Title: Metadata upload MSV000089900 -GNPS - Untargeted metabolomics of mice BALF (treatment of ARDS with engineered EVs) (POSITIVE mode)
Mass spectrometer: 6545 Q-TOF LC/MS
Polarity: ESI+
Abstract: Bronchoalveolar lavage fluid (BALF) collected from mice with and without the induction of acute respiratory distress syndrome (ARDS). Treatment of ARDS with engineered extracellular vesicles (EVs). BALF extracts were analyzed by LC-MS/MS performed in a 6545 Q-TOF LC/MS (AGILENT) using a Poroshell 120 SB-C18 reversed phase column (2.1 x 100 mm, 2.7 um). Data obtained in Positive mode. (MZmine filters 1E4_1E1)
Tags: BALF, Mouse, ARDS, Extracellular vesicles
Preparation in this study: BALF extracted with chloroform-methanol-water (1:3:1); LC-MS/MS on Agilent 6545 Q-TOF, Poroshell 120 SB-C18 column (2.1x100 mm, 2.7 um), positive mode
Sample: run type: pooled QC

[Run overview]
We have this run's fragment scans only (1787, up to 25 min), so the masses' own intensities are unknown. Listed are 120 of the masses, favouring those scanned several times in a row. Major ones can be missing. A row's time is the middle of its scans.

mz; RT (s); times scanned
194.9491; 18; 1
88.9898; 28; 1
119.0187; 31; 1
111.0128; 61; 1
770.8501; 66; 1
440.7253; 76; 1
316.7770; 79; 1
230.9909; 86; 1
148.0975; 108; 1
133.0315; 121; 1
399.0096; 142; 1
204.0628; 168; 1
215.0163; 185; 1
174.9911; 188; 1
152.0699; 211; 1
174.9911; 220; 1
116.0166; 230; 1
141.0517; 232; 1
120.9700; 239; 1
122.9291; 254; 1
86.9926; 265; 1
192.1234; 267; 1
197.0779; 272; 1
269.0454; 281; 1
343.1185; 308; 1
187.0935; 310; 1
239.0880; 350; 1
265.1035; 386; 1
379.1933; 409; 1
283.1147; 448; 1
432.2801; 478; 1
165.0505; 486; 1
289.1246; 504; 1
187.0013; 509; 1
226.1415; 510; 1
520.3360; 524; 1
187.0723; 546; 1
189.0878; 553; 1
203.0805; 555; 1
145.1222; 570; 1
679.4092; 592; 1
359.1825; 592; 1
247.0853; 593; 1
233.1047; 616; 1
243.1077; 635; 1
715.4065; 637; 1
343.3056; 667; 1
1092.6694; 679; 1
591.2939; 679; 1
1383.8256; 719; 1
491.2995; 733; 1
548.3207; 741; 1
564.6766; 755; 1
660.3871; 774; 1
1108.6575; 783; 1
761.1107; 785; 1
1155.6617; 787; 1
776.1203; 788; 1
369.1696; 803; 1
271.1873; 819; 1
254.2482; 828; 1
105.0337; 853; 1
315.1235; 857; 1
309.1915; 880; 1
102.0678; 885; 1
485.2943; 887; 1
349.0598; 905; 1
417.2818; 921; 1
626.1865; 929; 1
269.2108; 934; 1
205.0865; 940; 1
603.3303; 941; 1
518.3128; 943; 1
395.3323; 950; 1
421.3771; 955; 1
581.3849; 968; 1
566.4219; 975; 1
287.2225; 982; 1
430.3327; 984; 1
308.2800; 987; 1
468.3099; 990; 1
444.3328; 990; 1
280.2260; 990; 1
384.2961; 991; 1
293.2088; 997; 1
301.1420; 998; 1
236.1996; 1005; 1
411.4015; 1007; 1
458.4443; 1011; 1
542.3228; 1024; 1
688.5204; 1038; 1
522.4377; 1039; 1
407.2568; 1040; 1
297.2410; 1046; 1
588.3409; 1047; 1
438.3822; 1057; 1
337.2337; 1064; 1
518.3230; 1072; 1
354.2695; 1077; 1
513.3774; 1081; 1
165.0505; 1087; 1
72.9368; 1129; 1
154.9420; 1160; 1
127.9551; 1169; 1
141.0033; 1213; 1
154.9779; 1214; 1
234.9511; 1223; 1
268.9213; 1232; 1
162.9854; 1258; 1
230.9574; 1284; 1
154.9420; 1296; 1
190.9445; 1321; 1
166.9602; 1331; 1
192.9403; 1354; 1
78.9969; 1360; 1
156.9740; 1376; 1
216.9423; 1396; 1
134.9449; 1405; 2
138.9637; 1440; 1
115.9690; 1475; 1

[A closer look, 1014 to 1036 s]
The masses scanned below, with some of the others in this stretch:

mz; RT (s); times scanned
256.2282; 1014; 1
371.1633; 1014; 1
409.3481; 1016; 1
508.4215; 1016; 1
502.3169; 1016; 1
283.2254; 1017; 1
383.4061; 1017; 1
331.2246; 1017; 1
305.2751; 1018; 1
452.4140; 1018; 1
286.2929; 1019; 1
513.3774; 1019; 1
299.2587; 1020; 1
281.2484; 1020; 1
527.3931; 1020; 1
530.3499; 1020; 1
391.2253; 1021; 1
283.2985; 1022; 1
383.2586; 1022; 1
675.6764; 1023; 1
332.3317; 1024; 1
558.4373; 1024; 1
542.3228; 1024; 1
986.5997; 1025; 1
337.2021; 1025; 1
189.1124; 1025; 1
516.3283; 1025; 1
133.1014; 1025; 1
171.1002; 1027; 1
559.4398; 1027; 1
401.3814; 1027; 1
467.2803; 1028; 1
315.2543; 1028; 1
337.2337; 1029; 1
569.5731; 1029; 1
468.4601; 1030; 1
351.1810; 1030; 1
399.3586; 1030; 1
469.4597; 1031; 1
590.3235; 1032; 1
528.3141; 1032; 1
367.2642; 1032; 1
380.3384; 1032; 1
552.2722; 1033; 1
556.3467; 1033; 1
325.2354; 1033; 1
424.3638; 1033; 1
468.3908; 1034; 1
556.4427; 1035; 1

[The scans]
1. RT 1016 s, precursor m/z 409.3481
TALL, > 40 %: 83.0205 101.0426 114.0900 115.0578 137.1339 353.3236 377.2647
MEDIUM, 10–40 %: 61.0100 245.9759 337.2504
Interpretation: Unknown.

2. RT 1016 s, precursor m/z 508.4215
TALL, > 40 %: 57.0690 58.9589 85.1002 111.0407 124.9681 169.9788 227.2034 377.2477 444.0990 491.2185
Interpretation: No annotation.

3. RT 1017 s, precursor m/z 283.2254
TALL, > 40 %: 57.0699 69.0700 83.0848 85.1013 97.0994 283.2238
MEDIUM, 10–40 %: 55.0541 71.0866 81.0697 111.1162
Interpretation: Tentative composition C17H31O3+. This scan alone may not settle the call. Estimated probability 0.85.
Peak formulas, by exact mass: 55.0541 C4H7+; 57.0699 C4H9+; 69.0700 C5H9+; 71.0866 C5H11+; 81.0697 C6H9+; 83.0848 C6H11+; 85.1013 C6H13+; 111.1162 C8H15+; 283.2238 C17H31O3+ (precursor)

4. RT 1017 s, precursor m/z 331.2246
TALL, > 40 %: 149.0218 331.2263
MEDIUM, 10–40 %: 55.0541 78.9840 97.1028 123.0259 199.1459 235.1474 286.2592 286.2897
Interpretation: Candidate ion formulas, none certain: C21H31O3+ 0.09.

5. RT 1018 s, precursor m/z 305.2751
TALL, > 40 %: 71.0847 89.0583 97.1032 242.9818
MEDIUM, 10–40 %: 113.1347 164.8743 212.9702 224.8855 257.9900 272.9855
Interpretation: Unassigned.

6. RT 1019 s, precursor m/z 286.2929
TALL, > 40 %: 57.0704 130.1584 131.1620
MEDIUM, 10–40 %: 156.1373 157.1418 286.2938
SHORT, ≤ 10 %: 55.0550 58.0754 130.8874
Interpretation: Tentative composition C17H37N2O+. The selected precursor is its M+1 isotope peak. Estimated probability 0.72.

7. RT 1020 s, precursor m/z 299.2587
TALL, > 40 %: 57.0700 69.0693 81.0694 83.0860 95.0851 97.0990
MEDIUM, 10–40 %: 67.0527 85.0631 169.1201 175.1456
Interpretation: Likely formula C18H34O3 ([M+H]+, ion C18H35O3+). This scan alone may not settle the call. Estimated probability 0.71.
Ranked candidates for C18H34O3 [M+H]+: 10-Oxooctadecanoic acid, CCCCCCCCC(=O)CCCCCCCCC(=O)O (0.12); 12-Oxooctadecanoic acid, CCCCCCC(=O)CCCCCCCCCCC(=O)O (0.04); 4-Oxooctadecanoic acid, CCCCCCCCCCCCCCC(=O)CCC(=O)O (0.04); something else (0.80)
Peak formulas, by exact mass: 57.0700 C4H9+; 67.0527 C5H7+; 69.0693 C5H9+; 81.0694 C6H9+; 83.0860 C6H11+; 95.0851 C7H11+

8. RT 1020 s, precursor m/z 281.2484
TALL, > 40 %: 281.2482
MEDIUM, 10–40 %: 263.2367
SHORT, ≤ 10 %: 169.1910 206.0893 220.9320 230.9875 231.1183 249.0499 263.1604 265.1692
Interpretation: Likely formula C18H32O2 ([M+H]+, ion C18H33O2+).

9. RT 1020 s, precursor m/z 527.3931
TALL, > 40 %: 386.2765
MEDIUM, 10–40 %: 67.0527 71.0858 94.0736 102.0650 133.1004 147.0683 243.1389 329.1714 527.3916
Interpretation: Unassigned.

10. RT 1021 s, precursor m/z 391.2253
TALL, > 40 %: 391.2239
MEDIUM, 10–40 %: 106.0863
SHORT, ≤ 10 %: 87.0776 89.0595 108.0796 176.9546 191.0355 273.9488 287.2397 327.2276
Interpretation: Tentative composition C24H32NaO3+. Another ion of the same compound would help confirm this.

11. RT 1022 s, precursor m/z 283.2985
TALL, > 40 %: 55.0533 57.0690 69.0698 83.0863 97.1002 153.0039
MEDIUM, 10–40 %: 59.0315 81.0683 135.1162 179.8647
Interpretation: Unknown.

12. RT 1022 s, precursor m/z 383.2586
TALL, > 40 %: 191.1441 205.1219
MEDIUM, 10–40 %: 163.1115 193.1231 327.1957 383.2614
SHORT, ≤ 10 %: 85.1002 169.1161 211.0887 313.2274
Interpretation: Likely formula C25H34O3 ([M+H]+, ion C25H35O3+). Estimated probability 0.82. Likely class: Benzene and substituted derivatives.
Peak formulas, by exact mass: 85.1002 C6H13+; 163.1115 C11H15O+; 191.1441 C13H19O+; 193.1231 C12H17O2+; 205.1219 C13H17O2+; 327.1957 C21H27O3+; 383.2614 C25H35O3+ (precursor)

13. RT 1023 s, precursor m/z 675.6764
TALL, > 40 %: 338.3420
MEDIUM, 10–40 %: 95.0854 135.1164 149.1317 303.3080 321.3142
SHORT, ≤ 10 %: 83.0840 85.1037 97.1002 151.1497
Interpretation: Probably FA 22:1 amide, C22H43NO, as [2M+H]+. Another ion of the same compound would help confirm this. Estimated probability 0.72.
Peak formulas, by exact mass: 83.0840 C6H11+; 95.0854 C7H11+; 97.1002 C7H13+; 135.1164 C10H15+; 149.1317 C11H17+; 321.3142 C22H41O+; 338.3420 C22H44NO+

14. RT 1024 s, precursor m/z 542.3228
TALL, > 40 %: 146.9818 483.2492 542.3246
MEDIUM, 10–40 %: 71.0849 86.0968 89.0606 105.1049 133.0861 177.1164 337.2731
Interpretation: Likely formula C26H50NO7P ([M+Na]+, ion C26H50NNaO7P+). This scan alone may not settle the call. Estimated probability 0.79.
Peak formulas, by exact mass: 71.0849 C5H11+; 86.0968 C5H12N+; 146.9818 C2H5NaO4P+; 483.2492 C23H41NaO7P+; 542.3246 C26H50NNaO7P+ (precursor)

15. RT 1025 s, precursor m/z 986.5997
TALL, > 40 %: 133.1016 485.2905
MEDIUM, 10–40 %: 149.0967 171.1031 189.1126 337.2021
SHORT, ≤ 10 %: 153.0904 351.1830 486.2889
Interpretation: Likely CCCc1ccc(C2OC(C(O)CO)C3OC(c4ccc(CCC)cc4)OC(CCC)C3O2)cc1 (C29H40O6, [2M+NH4]+). Estimated probability 0.75. Likely class: Benzene and substituted derivatives. Another ion of the same compound would help confirm this.
Peak formulas, by exact mass: 133.1016 C10H13+; 149.0967 C10H13O+; 153.0904 C9H13O2+; 189.1126 C9H17O4+; 337.2021 C19H29O5+; 486.2889 C21H44NO11+

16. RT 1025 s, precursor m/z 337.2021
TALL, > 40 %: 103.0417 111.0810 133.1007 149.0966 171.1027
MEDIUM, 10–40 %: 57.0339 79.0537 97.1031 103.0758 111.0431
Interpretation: Likely formula C19H28O5 ([M+H]+, ion C19H29O5+). Estimated probability 0.87.
Peak formulas, by exact mass: 57.0339 C3H5O+; 79.0537 C6H7+; 103.0758 C5H11O2+; 111.0431 C6H7O2+; 111.0810 C7H11O+; 133.1007 C10H13+; 149.0966 C10H13O+

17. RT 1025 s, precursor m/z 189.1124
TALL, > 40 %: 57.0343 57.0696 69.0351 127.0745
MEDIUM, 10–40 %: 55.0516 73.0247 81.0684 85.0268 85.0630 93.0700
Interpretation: The ion is C9H17O4+. This scan alone may not settle the call. Estimated probability 0.93.
Peak formulas, by exact mass: 57.0343 C3H5O+; 57.0696 C4H9+; 81.0684 C6H9+; 85.0268 C4H5O2+; 93.0700 C7H9+; 127.0745 C7H11O2+

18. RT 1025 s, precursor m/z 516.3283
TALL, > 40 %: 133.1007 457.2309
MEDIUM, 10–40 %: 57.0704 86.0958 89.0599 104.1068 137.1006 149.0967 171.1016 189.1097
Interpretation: Tentative composition C30H46NO6+. This scan alone may not settle the call. Estimated probability 0.68.
Peak formulas, by exact mass: 57.0704 C4H9+; 133.1007 C10H13+; 149.0967 C10H13O+; 171.1016 C9H15O3+

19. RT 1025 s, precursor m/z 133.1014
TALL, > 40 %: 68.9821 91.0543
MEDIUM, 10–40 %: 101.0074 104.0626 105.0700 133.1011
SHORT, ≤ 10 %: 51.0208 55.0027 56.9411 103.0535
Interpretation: Tentative composition C10H13+. Estimated probability 0.90.
Ranked candidates for C10H14O [M+H-H2O]+: (4-propylphenyl)methanol, CCCc1ccc(CO)cc1 (0.19); something else (0.81)
Peak formulas, by exact mass: 91.0543 C7H7+; 103.0535 C8H7+; 105.0700 C8H9+; 133.1011 C10H13+ (precursor)

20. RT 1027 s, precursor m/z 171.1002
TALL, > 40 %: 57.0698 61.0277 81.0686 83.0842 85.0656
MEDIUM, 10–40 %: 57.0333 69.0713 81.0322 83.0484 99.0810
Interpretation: Tentative composition C9H15O3+. Another ion of the same compound would help confirm this. Estimated probability 0.74.
Peak formulas, by exact mass: 57.0333 C3H5O+; 57.0698 C4H9+; 61.0277 C2H5O2+; 81.0322 C5H5O+; 81.0686 C6H9+; 83.0484 C5H7O+; 83.0842 C6H11+; 85.0656 C5H9O+; 99.0810 C6H11O+

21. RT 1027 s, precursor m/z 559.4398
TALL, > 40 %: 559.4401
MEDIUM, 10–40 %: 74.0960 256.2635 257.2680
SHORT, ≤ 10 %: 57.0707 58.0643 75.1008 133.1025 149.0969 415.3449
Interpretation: Unknown.

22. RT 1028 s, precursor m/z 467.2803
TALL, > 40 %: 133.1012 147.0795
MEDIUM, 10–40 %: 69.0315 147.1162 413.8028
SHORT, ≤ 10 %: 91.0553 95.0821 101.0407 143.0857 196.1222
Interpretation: Appears at about the same time as scan 15, and the two masses fit one molecule, C29H40O6, as [2M+NH4]+ there and [M+H-H2O]+ here. The ion is then C29H39O5+.
Peak formulas, by exact mass: 91.0553 C7H7+; 133.1012 C10H13+; 143.0857 C11H11+; 147.0795 C10H11O+; 147.1162 C11H15+

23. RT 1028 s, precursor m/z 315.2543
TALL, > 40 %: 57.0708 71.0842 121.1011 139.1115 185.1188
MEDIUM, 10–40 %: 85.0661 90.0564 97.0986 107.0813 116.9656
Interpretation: Likely formula C18H34O4 ([M+H]+, ion C18H35O4+). Estimated probability 0.90. Likely class: Fatty Acyls.
Ranked candidates for C18H34O4 [M+H]+: Dibutyl sebacate, CCCCOC(=O)CCCCCCCCC(=O)OCCCC (0.36); 10-octoxy-10-oxodecanoic acid, CCCCCCCCOC(=O)CCCCCCCCC(=O)O (0.05); something else (0.59)
Peak formulas, by exact mass: 57.0708 C4H9+; 71.0842 C5H11+; 121.1011 C9H13+; 139.1115 C9H15O+

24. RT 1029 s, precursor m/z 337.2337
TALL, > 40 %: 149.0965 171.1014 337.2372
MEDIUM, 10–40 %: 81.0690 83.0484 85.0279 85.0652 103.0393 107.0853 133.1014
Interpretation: Comes out with scan 23, and together they fit one molecule, C18H34O4, as [M+H]+ there and [M+Na]+ here. So this ion is probably C18H34NaO4+.
Peak formulas, by exact mass: 81.0690 C6H9+; 83.0484 C5H7O+; 85.0279 C4H5O2+; 85.0652 C5H9O+; 103.0393 C4H7O3+; 107.0853 C8H11+; 133.1014 C10H13+; 149.0965 C10H13O+; 171.1014 C9H15O3+; 337.2372 C18H34NaO4+ (precursor)

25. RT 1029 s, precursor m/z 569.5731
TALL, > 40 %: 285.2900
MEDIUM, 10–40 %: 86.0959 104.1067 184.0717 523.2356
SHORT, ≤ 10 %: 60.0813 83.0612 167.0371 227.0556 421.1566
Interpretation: Possibly a dimer of the ion at 285.2900.

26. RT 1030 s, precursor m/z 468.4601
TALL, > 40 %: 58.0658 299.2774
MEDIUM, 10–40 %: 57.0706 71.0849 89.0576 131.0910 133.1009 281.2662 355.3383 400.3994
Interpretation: No annotation.

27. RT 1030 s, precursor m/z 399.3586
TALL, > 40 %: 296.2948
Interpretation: Likely formula C23H46N2O3 ([M+H]+, ion C23H47N2O3+). Estimated probability 0.84. Likely class: Carboxylic acids and derivatives.
Ranked candidates for C23H46N2O3 [M+H]+: pendecamaine, CCCCCCCCCCCCCCCC(=O)NCCC[N+](C)(C)CC(=O)[O-] (0.46); something else (0.54)
Peak formulas, by exact mass: 296.2948 C19H38NO+

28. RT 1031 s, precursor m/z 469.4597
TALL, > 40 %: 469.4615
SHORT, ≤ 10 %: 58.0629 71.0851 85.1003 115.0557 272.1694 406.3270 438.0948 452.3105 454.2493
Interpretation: No annotation.

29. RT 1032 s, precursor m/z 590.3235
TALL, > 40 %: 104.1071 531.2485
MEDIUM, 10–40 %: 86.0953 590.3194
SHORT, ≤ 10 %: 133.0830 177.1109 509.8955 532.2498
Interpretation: A weak lead: LPC 22:6, C30H50NO7P, [M+Na]+. Estimated probability 0.57.
Peak formulas, by exact mass: 86.0953 C5H12N+; 104.1071 C5H14NO+; 531.2485 C27H41NaO7P+; 590.3194 C30H50NNaO7P+ (precursor)

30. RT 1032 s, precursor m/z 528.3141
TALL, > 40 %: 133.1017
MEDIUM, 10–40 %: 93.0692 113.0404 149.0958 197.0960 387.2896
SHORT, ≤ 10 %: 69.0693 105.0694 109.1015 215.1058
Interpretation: Candidate ion formulas, none certain: C31H46NO4S+ 0.32.

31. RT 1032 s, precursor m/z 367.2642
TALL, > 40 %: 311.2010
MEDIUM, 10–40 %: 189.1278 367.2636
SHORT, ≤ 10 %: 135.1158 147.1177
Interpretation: Tentative composition C25H35O2+. Estimated probability 0.79.
Peak formulas, by exact mass: 135.1158 C10H15+; 147.1177 C11H15+; 189.1278 C13H17O+; 311.2010 C21H27O2+; 367.2636 C25H35O2+ (precursor)

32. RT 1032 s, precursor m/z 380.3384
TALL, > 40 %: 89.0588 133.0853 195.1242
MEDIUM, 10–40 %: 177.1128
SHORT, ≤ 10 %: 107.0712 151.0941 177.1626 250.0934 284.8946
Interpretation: The ion is C20H46NO5+. Estimated probability 0.99. Likely class: Organooxygen compounds.
Peak formulas, by exact mass: 107.0712 C4H11O3+; 177.1626 C13H21+

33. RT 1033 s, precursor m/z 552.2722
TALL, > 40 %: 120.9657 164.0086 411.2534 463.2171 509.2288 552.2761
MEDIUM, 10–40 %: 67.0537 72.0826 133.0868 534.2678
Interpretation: Likely formula C26H44NO8P ([M+Na]+, ion C26H44NNaO8P+). Estimated probability 0.91. Likely class: Glycerophospholipids.
Ranked candidates for C26H44NO8P [M+Na]+: CCCCCC=CCC=CCC=CCC=CCCCC(=O)OC(COC=O)COP(=O)(O)OCCN (in silico) (0.14); CCCCCC=CCC=CCC=CCC=CCCCC(=O)OCC(COP(=O)(O)OCCN)OC=O (in silico) (0.06); something else (0.80)
Peak formulas, by exact mass: 67.0537 C5H7+; 133.0868 C6H13O3+; 164.0086 C2H8NNaO4P+; 509.2288 C24H39NaO8P+

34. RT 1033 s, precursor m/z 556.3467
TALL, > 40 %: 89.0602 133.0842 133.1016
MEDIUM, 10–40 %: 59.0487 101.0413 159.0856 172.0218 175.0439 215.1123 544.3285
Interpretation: Unassigned.

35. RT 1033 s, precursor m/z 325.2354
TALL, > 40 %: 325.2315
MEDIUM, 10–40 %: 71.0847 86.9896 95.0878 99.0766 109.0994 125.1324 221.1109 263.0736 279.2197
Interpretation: No annotation.

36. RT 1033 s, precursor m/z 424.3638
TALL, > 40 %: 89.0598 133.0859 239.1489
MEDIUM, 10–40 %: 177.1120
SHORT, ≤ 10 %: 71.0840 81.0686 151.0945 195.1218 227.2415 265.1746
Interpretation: Likely Laureth-5, CCCCCCCCCCCCOCCOCCOCCOCCOCCO or a close isomer (C22H46O6, [M+NH4]+). Estimated probability 0.75.
Ranked candidates for C22H46O6 [M+NH4]+: Laureth-5, CCCCCCCCCCCCOCCOCCOCCOCCOCCO (0.47); CCCCCCCCCCC(C)OCCOCCOCCOCCOCCO (0.17); CCCCCCCCCC(CC)OCCOCCOCCOCCOCCO (0.09); CCCCCCCC(CCCC)OCCOCCOCCOCCOCCO (0.04); something else (0.23)
Peak formulas, by exact mass: 71.0840 C5H11+; 81.0686 C6H9+; 195.1218 C8H19O5+; 239.1489 C10H23O6+

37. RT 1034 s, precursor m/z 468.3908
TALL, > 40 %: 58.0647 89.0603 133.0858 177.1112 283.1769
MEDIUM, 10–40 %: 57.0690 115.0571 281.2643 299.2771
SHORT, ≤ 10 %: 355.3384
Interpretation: The ion is C24H54NO7+. Estimated probability 0.95. Likely class: Organooxygen compounds.
Peak formulas, by exact mass: 57.0690 C4H9+; 283.1769 C12H27O7+

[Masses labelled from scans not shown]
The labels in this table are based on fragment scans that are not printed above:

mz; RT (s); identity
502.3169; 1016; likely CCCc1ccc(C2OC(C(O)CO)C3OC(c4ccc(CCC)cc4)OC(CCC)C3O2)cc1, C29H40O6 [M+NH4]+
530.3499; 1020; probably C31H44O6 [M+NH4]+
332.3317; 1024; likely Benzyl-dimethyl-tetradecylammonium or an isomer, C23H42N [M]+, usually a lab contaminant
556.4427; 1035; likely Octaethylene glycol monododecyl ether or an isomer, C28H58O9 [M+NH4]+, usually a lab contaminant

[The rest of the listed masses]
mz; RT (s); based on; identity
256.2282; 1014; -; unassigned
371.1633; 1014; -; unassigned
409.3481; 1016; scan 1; unassigned
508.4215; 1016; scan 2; unassigned
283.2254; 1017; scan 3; tentatively C17H31O3+
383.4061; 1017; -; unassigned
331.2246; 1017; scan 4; unassigned
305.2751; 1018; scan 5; unassigned
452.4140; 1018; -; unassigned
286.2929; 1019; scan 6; perhaps an isotope peak of C17H37N2O+
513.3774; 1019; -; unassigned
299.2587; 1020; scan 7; probably C18H34O3 [M+H]+
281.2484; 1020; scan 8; probably C18H32O2 [M+H]+
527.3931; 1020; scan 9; unassigned
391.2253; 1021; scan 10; tentatively C24H32NaO3+
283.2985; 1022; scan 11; unassigned
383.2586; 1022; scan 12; probably C25H34O3 [M+H]+
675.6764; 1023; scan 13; likely FA 22:1 amide, C22H43NO [2M+H]+, usually a lab contaminant
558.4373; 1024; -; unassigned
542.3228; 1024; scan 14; probably C26H50NO7P [M+Na]+
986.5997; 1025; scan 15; likely CCCc1ccc(C2OC(C(O)CO)C3OC(c4ccc(CCC)cc4)OC(CCC)C3O2)cc1, C29H40O6 [2M+NH4]+
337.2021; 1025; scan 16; probably C19H28O5 [M+H]+
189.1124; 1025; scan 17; probably C9H17O4+
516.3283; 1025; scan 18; tentatively C30H46NO6+
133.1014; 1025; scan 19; tentatively C10H13+
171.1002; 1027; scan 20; tentatively C9H15O3+
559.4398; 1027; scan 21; unassigned
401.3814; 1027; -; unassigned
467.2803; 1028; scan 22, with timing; probably [M+H-H2O]+ of the molecule that gives 986.5997 (C29H40O6)
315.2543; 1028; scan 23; probably C18H34O4 [M+H]+
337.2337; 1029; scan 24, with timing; probably [M+Na]+ of the molecule that gives 315.2543 (C18H34O4)
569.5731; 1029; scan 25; unassigned
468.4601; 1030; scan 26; unassigned
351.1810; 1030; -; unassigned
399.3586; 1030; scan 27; probably C23H46N2O3 [M+H]+
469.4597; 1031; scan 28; unassigned
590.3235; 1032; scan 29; tentatively LPC 22:6, C30H50NO7P [M+Na]+
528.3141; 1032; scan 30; unassigned
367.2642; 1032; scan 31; tentatively C25H35O2+
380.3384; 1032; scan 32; C20H46NO5+
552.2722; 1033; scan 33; probably C26H44NO8P [M+Na]+
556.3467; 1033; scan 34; unassigned
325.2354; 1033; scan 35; unassigned
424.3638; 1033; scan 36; likely Laureth-5 or an isomer, C22H46O6 [M+NH4]+, usually a lab contaminant
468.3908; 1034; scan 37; C24H54NO7+

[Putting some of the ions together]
- At 1025 s, 2 masses probably come from one molecule, likely CCCc1ccc(C2OC(C(O)CO)C3OC(c4ccc(CCC)cc4)OC(CCC)C3O2)cc1 (C29H40O6): 986.5997 [2M+NH4]+ and 467.2803 [M+H-H2O]+.
- At 1028 s, 2 masses probably come from one molecule, C18H34O4: 315.2543 [M+H]+ and 337.2337 [M+Na]+.